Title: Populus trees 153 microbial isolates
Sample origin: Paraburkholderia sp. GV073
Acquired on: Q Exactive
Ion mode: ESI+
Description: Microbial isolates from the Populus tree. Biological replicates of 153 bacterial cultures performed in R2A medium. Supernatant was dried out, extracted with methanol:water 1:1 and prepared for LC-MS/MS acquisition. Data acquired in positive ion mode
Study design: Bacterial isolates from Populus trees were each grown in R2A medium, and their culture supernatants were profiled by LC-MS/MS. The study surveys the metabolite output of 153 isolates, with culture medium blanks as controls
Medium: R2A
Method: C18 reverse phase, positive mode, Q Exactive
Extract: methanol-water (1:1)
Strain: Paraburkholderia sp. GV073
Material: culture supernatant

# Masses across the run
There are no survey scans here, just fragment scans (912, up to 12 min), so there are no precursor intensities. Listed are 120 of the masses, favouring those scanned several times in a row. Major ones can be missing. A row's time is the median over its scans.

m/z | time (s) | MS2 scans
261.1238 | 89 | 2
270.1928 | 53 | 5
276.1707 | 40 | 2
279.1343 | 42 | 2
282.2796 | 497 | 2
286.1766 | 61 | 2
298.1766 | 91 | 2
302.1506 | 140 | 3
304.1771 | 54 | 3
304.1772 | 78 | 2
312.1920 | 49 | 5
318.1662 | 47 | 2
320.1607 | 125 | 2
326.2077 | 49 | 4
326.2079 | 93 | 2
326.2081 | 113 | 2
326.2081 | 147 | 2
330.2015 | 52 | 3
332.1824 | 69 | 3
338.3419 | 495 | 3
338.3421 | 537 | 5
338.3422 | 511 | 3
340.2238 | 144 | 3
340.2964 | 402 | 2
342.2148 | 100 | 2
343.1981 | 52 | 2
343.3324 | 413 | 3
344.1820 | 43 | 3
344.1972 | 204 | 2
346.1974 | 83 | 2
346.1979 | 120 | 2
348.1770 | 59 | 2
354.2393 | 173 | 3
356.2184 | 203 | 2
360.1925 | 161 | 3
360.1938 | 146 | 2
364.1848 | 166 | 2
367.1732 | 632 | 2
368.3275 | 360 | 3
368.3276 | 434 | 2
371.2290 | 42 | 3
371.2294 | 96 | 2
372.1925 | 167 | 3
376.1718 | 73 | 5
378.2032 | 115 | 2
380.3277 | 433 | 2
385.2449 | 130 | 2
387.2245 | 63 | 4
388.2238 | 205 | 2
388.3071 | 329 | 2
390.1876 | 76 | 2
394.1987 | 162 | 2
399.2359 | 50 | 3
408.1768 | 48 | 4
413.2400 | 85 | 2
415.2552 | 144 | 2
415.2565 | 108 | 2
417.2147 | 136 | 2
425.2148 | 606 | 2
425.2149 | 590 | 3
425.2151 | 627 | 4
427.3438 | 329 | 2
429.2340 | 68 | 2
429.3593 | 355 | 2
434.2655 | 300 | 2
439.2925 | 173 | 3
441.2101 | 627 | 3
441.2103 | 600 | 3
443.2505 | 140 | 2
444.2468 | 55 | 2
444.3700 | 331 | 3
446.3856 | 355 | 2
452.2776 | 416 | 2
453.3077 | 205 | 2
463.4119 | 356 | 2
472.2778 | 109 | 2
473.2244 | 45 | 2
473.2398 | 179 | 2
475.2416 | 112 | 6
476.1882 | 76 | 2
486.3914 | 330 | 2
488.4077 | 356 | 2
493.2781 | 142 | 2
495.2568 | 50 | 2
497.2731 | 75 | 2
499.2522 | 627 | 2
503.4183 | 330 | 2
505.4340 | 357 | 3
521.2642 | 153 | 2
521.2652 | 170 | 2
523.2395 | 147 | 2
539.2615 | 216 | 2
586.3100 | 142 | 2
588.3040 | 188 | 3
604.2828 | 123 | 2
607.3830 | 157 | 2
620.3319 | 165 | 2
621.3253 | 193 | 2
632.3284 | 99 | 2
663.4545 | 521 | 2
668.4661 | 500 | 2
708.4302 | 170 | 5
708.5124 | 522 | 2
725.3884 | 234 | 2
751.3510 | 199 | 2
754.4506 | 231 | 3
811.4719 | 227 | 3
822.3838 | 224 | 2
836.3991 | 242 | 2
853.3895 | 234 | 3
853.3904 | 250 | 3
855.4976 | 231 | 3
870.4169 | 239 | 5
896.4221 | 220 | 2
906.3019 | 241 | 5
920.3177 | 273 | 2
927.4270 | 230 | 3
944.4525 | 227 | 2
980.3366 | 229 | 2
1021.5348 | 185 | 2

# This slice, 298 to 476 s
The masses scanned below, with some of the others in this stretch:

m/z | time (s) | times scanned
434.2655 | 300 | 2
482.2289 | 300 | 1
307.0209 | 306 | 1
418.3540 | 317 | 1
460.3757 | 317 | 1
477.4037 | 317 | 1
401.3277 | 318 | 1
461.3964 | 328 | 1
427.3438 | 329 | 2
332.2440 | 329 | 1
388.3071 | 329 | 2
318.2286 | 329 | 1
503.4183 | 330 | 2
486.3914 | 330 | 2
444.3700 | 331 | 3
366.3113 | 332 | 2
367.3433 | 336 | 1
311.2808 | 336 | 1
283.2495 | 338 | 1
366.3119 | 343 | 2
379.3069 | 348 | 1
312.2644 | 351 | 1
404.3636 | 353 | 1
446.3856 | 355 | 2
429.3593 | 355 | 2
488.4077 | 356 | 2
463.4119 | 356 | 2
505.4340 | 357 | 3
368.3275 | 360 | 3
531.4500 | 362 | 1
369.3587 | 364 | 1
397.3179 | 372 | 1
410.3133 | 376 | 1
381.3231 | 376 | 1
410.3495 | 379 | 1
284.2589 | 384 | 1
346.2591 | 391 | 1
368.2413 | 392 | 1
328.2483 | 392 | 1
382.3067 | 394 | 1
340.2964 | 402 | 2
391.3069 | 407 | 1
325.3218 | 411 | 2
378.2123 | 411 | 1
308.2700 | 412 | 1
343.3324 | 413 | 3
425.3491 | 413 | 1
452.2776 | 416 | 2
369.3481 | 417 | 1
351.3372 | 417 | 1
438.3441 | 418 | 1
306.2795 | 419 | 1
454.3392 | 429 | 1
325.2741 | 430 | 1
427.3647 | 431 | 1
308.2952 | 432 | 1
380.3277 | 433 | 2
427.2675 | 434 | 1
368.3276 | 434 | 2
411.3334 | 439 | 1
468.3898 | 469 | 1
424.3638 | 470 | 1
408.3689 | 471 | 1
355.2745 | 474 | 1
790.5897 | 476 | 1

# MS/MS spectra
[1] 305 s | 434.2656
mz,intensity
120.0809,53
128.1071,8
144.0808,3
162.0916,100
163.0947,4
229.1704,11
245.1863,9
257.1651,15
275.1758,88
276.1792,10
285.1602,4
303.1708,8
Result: Fragment formulas: 275.1758 C16H23N2O2+, 162.0916 C10H12NO+, 120.0809 C8H10N+. Ion C23H36N3O5+, likely [M+H]+ of C23H35N3O5; structure open.

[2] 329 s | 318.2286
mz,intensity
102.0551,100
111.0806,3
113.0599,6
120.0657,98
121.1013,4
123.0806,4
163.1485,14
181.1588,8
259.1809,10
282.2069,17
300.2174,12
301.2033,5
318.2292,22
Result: Peaks explained: 282.2069 C16H28NO3+, 120.0657 C4H10NO3+, 102.0551 C4H8NO2+. Ion C16H32NO5+, likely [M+H]+ of C16H31NO5; structure open. Likely class: Carboxylic acids and derivatives.

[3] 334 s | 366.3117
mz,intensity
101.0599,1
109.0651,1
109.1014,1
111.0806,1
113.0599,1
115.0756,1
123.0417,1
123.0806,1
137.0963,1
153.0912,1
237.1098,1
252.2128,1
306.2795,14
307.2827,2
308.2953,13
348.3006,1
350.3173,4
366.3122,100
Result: Fragments: 308.2953 C20H38NO+, 306.2795 C20H36NO+. Best ion formula, uncertain: C21H40N3O2+.

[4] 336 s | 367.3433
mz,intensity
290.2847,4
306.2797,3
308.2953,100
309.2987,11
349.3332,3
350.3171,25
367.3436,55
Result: Fragments: 350.3171 C21H40N3O+, 308.2953 C20H38NO+. Ion C21H43N4O+, likely [M+H]+ of C21H42N4O; structure open.
Structure candidates for C21H42N4O [M+H]+, most likely first: 0.17 N-[2-(diaminomethylideneamino)ethyl]octadec-9-enamide, CCCCCCCCC=CCCCCCCCC(=O)NCCN=C(N)N; 0.03 CCCCCCC=CCCCCCCCCNC(=O)CCCN=C(N)N (in silico); 0.80 not listed

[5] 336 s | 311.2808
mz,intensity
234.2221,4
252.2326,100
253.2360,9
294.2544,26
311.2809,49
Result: Fragment formulas: 294.2544 C17H32N3O+, 252.2326 C16H30NO+. Ion C17H35N4O+, likely [M+H]+ of C17H34N4O; structure open.

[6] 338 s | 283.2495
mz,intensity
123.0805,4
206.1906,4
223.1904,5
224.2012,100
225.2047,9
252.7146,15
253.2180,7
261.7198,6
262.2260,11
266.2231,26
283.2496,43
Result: Peaks explained: 266.2231 C15H28N3O+, 224.2012 C14H26NO+, 206.1906 C14H24N+. Best ion formula, uncertain: C15H31N4O+.

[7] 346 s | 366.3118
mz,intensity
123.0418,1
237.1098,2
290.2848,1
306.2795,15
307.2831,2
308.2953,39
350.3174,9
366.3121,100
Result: Assigned product ions: 308.2953 C20H38NO+, 306.2795 C20H36NO+. Best ion formula, uncertain: C21H40N3O2+.

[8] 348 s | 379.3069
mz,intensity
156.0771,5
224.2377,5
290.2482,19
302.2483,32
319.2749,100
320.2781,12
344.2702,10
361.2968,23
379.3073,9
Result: Fragments: 361.2968 C21H37N4O+, 319.2749 C20H35N2O+, 302.2483 C20H32NO+, 290.2482 C19H32NO+. Composition C21H39N4O2+; not identified further.

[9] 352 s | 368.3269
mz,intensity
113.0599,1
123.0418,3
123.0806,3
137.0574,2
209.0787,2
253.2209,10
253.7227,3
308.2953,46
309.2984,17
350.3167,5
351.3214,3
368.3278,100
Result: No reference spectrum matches. No formula scored well. Neutral losses: H2O to 350.3167. Low-mass fragments fit 123.0806 C8H11O+.

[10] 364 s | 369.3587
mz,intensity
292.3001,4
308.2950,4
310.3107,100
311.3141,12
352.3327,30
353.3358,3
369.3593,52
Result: Assigned ions: 352.3327 C21H42N3O+, 310.3107 C20H40NO+. Ion C21H45N4O+, likely [M+H]+ of C21H44N4O; structure open.
Structure candidates for C21H44N4O [M+H]+, most likely first: 0.20 N-[4-(diaminomethylideneamino)butyl]hexadecanamide, CCCCCCCCCCCCCCCC(=O)NCCCCN=C(N)N; 0.80 not listed

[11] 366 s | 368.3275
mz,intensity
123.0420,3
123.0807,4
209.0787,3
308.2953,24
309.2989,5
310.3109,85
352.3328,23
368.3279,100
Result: Assigned ions: 310.3109 C20H40NO+, 308.2953 C20H38NO+, 123.0807 C8H11O+. Level 4: C21H41N3O2 | [M+H]+.

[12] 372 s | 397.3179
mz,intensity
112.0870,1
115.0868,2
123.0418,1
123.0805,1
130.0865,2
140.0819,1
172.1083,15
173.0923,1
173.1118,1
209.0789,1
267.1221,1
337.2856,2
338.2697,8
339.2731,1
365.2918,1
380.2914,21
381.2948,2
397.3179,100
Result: Fragments: 380.2914 C21H38N3O3+, 172.1083 C7H14N3O2+. Best ion formula, uncertain: C21H41N4O3+.

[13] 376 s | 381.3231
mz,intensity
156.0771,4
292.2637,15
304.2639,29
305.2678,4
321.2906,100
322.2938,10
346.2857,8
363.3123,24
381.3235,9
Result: Assigned ions: 363.3123 C21H39N4O+, 321.2906 C20H37N2O+, 304.2639 C20H34NO+, 292.2637 C19H34NO+. Best ion formula, uncertain: C21H41N4O2+.

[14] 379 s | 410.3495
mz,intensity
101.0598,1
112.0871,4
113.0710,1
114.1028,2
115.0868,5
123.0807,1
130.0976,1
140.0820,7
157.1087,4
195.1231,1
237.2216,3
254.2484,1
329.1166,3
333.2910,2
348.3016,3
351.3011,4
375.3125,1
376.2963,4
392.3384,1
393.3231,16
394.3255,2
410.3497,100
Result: Fragment formulas: 393.3231 C22H41N4O2+, 140.0820 C6H10N3O+, 115.0868 C5H11N2O+. Ion C22H44N5O2+, likely [M+H]+ of C22H43N5O2; structure open.

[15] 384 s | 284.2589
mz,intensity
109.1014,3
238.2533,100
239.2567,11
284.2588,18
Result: Composition C17H34NO2+; not identified further. Likely class: Carboxylic acids and derivatives.

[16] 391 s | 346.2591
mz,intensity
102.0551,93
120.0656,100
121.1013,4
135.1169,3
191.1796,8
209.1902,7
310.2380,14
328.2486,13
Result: Fragment formulas: 328.2486 C18H34NO4+, 310.2380 C18H32NO3+, 120.0656 C4H10NO3+, 102.0551 C4H8NO2+. Ion C18H36NO5+, likely [M+H]+ of C18H35NO5; structure open. Likely class: Carboxylic acids and derivatives.

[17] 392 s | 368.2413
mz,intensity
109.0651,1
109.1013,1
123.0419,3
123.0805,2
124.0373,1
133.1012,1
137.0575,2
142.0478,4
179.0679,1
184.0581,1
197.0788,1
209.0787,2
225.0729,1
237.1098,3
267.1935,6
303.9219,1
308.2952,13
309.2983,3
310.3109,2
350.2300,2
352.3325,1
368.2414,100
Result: Appears at about the same time as scan 16, and the two masses fit one molecule, C18H35NO5, as [M+H]+ there and [M+Na]+ here. That would make the ion C18H35NNaO5+.

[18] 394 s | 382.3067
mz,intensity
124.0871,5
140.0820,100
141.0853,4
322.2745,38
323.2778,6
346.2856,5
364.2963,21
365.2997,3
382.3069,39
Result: Fragment formulas: 322.2745 C20H36NO2+, 140.0820 C6H10N3O+. Composition C21H40N3O3+; not identified further.

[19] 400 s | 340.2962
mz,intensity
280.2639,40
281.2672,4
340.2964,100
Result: Ion C19H38N3O2+, likely [M+H]+ of C19H37N3O2; structure open.
Structure candidates for C19H37N3O2 [M+H]+, most likely first: 0.08 CCCCCCCCCCCCCCC(=CC(=O)O)CN=C(N)N (in silico); 0.06 18-(diaminomethylideneamino)octadec-9-enoic acid, NC(N)=NCCCCCCCCC=CCCCCCCCC(=O)O; 0.86 not listed

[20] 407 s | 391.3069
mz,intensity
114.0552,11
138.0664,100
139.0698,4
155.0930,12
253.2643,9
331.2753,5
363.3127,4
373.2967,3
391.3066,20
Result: Fragment formulas: 331.2753 C21H35N2O+, 253.2643 C16H33N2+, 155.0930 C6H11N4O+, 138.0664 C6H8N3O+, 114.0552 C5H8NO2+. Best formula C22H38N4O2 as [M+H]+; not identified further.

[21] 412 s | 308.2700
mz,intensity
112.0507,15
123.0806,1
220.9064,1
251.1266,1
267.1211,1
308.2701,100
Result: Assigned ions: 123.0806 C8H11O+, 112.0507 C4H6N3O+. Ion C18H34N3O+, likely [M+H]+ of C18H33N3O; structure open.
Structure candidates for C18H33N3O [M+H]+, most likely first: 0.05 5-(6-methyltridecan-6-yloxy)pyrimidin-2-amine, CCCCCCCC(C)(CCCCC)Oc1cnc(N)nc1; 0.05 5-(7-methyltridecan-7-yloxy)pyrimidin-2-amine, CCCCCCC(C)(CCCCCC)Oc1cnc(N)nc1; 0.05 4-amino-1-(6-methyltridecan-6-yl)pyrimidin-2-one, CCCCCCCC(C)(CCCCC)n1ccc(N)nc1=O; 0.85 not listed

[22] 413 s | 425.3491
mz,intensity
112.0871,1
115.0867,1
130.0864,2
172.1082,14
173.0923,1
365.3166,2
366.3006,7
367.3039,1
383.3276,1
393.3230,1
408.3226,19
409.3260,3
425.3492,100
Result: Fragment formulas: 408.3226 C23H42N3O3+, 366.3006 C22H40NO3+, 365.3166 C22H41N2O2+, 172.1082 C7H14N3O2+, 130.0864 C6H12NO2+, 115.0867 C5H11N2O+. Ion C23H45N4O3+, likely [M+H]+ of C23H44N4O3; structure open.

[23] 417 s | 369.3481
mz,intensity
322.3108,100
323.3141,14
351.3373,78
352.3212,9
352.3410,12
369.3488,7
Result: Assigned product ions: 351.3373 C22H43N2O+, 322.3108 C21H40NO+. Ion C22H45N2O2+, likely [M+H]+ of C22H44N2O2; structure open.

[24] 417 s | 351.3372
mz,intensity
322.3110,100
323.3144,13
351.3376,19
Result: Appears at about the same time as scan 23, and together they fit one molecule, C22H44N2O2, as [M+H]+ there and [M+H-H2O]+ here. So this ion is probably C22H43N2O+.

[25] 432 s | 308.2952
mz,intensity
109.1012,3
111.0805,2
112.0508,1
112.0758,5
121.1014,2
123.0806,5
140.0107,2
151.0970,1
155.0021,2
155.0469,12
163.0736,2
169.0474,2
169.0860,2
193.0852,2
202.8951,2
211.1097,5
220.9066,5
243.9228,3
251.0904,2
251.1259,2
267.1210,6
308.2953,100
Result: Best ion formula, uncertain: C20H38NO+. A better scan would help confirm this.

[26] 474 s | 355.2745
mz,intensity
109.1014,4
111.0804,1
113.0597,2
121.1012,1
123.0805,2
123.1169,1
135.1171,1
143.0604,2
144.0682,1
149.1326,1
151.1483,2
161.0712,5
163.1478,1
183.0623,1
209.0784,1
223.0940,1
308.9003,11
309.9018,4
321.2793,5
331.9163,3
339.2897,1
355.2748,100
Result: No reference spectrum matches. No formula scored well. Low-mass fragments fit 151.1483 C11H19+, 143.0604 C9H7N2+, 123.0805 C8H11O+, 113.0597 C6H9O2+, 109.1014 C8H13+.

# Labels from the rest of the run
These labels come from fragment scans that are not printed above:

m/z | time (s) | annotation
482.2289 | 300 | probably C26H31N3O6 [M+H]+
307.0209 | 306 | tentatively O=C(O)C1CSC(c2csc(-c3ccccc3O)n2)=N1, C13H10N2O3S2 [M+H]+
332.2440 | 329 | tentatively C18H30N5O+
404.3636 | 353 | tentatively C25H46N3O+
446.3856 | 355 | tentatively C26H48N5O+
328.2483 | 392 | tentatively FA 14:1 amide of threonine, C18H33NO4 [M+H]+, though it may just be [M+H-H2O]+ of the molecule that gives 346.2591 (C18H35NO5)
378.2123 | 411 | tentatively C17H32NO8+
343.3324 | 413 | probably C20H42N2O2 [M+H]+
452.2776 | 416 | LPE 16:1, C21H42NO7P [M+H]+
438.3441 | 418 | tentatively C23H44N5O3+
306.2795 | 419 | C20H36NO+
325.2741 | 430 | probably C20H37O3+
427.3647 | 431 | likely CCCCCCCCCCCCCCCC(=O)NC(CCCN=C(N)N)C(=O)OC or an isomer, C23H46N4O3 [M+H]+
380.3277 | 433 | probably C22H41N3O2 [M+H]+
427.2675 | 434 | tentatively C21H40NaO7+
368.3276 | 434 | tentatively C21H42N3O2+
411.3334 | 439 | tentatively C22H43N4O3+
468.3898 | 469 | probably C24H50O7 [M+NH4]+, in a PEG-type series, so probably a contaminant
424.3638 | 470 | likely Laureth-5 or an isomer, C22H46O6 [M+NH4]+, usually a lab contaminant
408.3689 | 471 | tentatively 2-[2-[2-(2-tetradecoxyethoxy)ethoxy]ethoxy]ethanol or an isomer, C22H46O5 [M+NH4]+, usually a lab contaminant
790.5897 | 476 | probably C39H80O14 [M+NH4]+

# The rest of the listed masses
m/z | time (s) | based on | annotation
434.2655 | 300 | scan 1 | probably C23H35N3O5 [M+H]+
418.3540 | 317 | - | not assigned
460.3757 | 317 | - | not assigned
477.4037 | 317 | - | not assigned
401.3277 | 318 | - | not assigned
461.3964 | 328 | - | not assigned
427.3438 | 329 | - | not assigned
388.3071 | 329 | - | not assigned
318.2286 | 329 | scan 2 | probably C16H31NO5 [M+H]+
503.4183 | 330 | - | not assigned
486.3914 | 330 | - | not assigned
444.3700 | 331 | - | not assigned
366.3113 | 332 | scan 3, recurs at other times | tentatively C21H40N3O2+ (perhaps background, or a peak's tail)
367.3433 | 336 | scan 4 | probably C21H42N4O [M+H]+
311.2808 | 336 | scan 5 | probably C17H34N4O [M+H]+
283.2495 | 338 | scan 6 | tentatively C15H31N4O+
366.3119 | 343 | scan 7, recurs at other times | tentatively C21H40N3O2+ (perhaps background, or a peak's tail)
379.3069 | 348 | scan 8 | C21H39N4O2+
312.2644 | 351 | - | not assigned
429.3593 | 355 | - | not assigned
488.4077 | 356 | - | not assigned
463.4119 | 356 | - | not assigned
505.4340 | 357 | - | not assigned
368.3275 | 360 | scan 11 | probably C21H41N3O2 [M+H]+
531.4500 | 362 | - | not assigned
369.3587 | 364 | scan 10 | probably C21H44N4O [M+H]+
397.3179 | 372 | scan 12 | tentatively C21H41N4O3+
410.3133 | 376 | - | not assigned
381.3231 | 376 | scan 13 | tentatively C21H41N4O2+
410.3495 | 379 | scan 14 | probably C22H43N5O2 [M+H]+
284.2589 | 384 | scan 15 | C17H34NO2+
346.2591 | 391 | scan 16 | probably C18H35NO5 [M+H]+
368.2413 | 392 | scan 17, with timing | probably [M+Na]+ of the molecule that gives 346.2591 (C18H35NO5)
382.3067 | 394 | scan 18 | C21H40N3O3+
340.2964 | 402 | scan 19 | probably C19H37N3O2 [M+H]+
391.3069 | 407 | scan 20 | probably C22H38N4O2 [M+H]+
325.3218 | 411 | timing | probably [M+H-H2O]+ of the molecule that gives 343.3324 (C20H42N2O2)
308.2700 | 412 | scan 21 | probably C18H33N3O [M+H]+
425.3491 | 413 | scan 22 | probably C23H44N4O3 [M+H]+
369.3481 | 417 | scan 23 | probably C22H44N2O2 [M+H]+
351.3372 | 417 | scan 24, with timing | probably [M+H-H2O]+ of the molecule that gives 369.3481 (C22H44N2O2)
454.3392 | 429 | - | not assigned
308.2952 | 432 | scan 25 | tentatively C20H38NO+
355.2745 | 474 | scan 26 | not assigned

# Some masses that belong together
- At 391 s, 2 masses probably come from one molecule, C18H35NO5: 346.2591 [M+H]+ and 368.2413 [M+Na]+.
- At 413 s, 2 masses probably come from one molecule, C20H42N2O2: 343.3324 [M+H]+ and 325.3218 [M+H-H2O]+.
- At 417 s, 2 masses probably come from one molecule, C22H44N2O2: 369.3481 [M+H]+ and 351.3372 [M+H-H2O]+.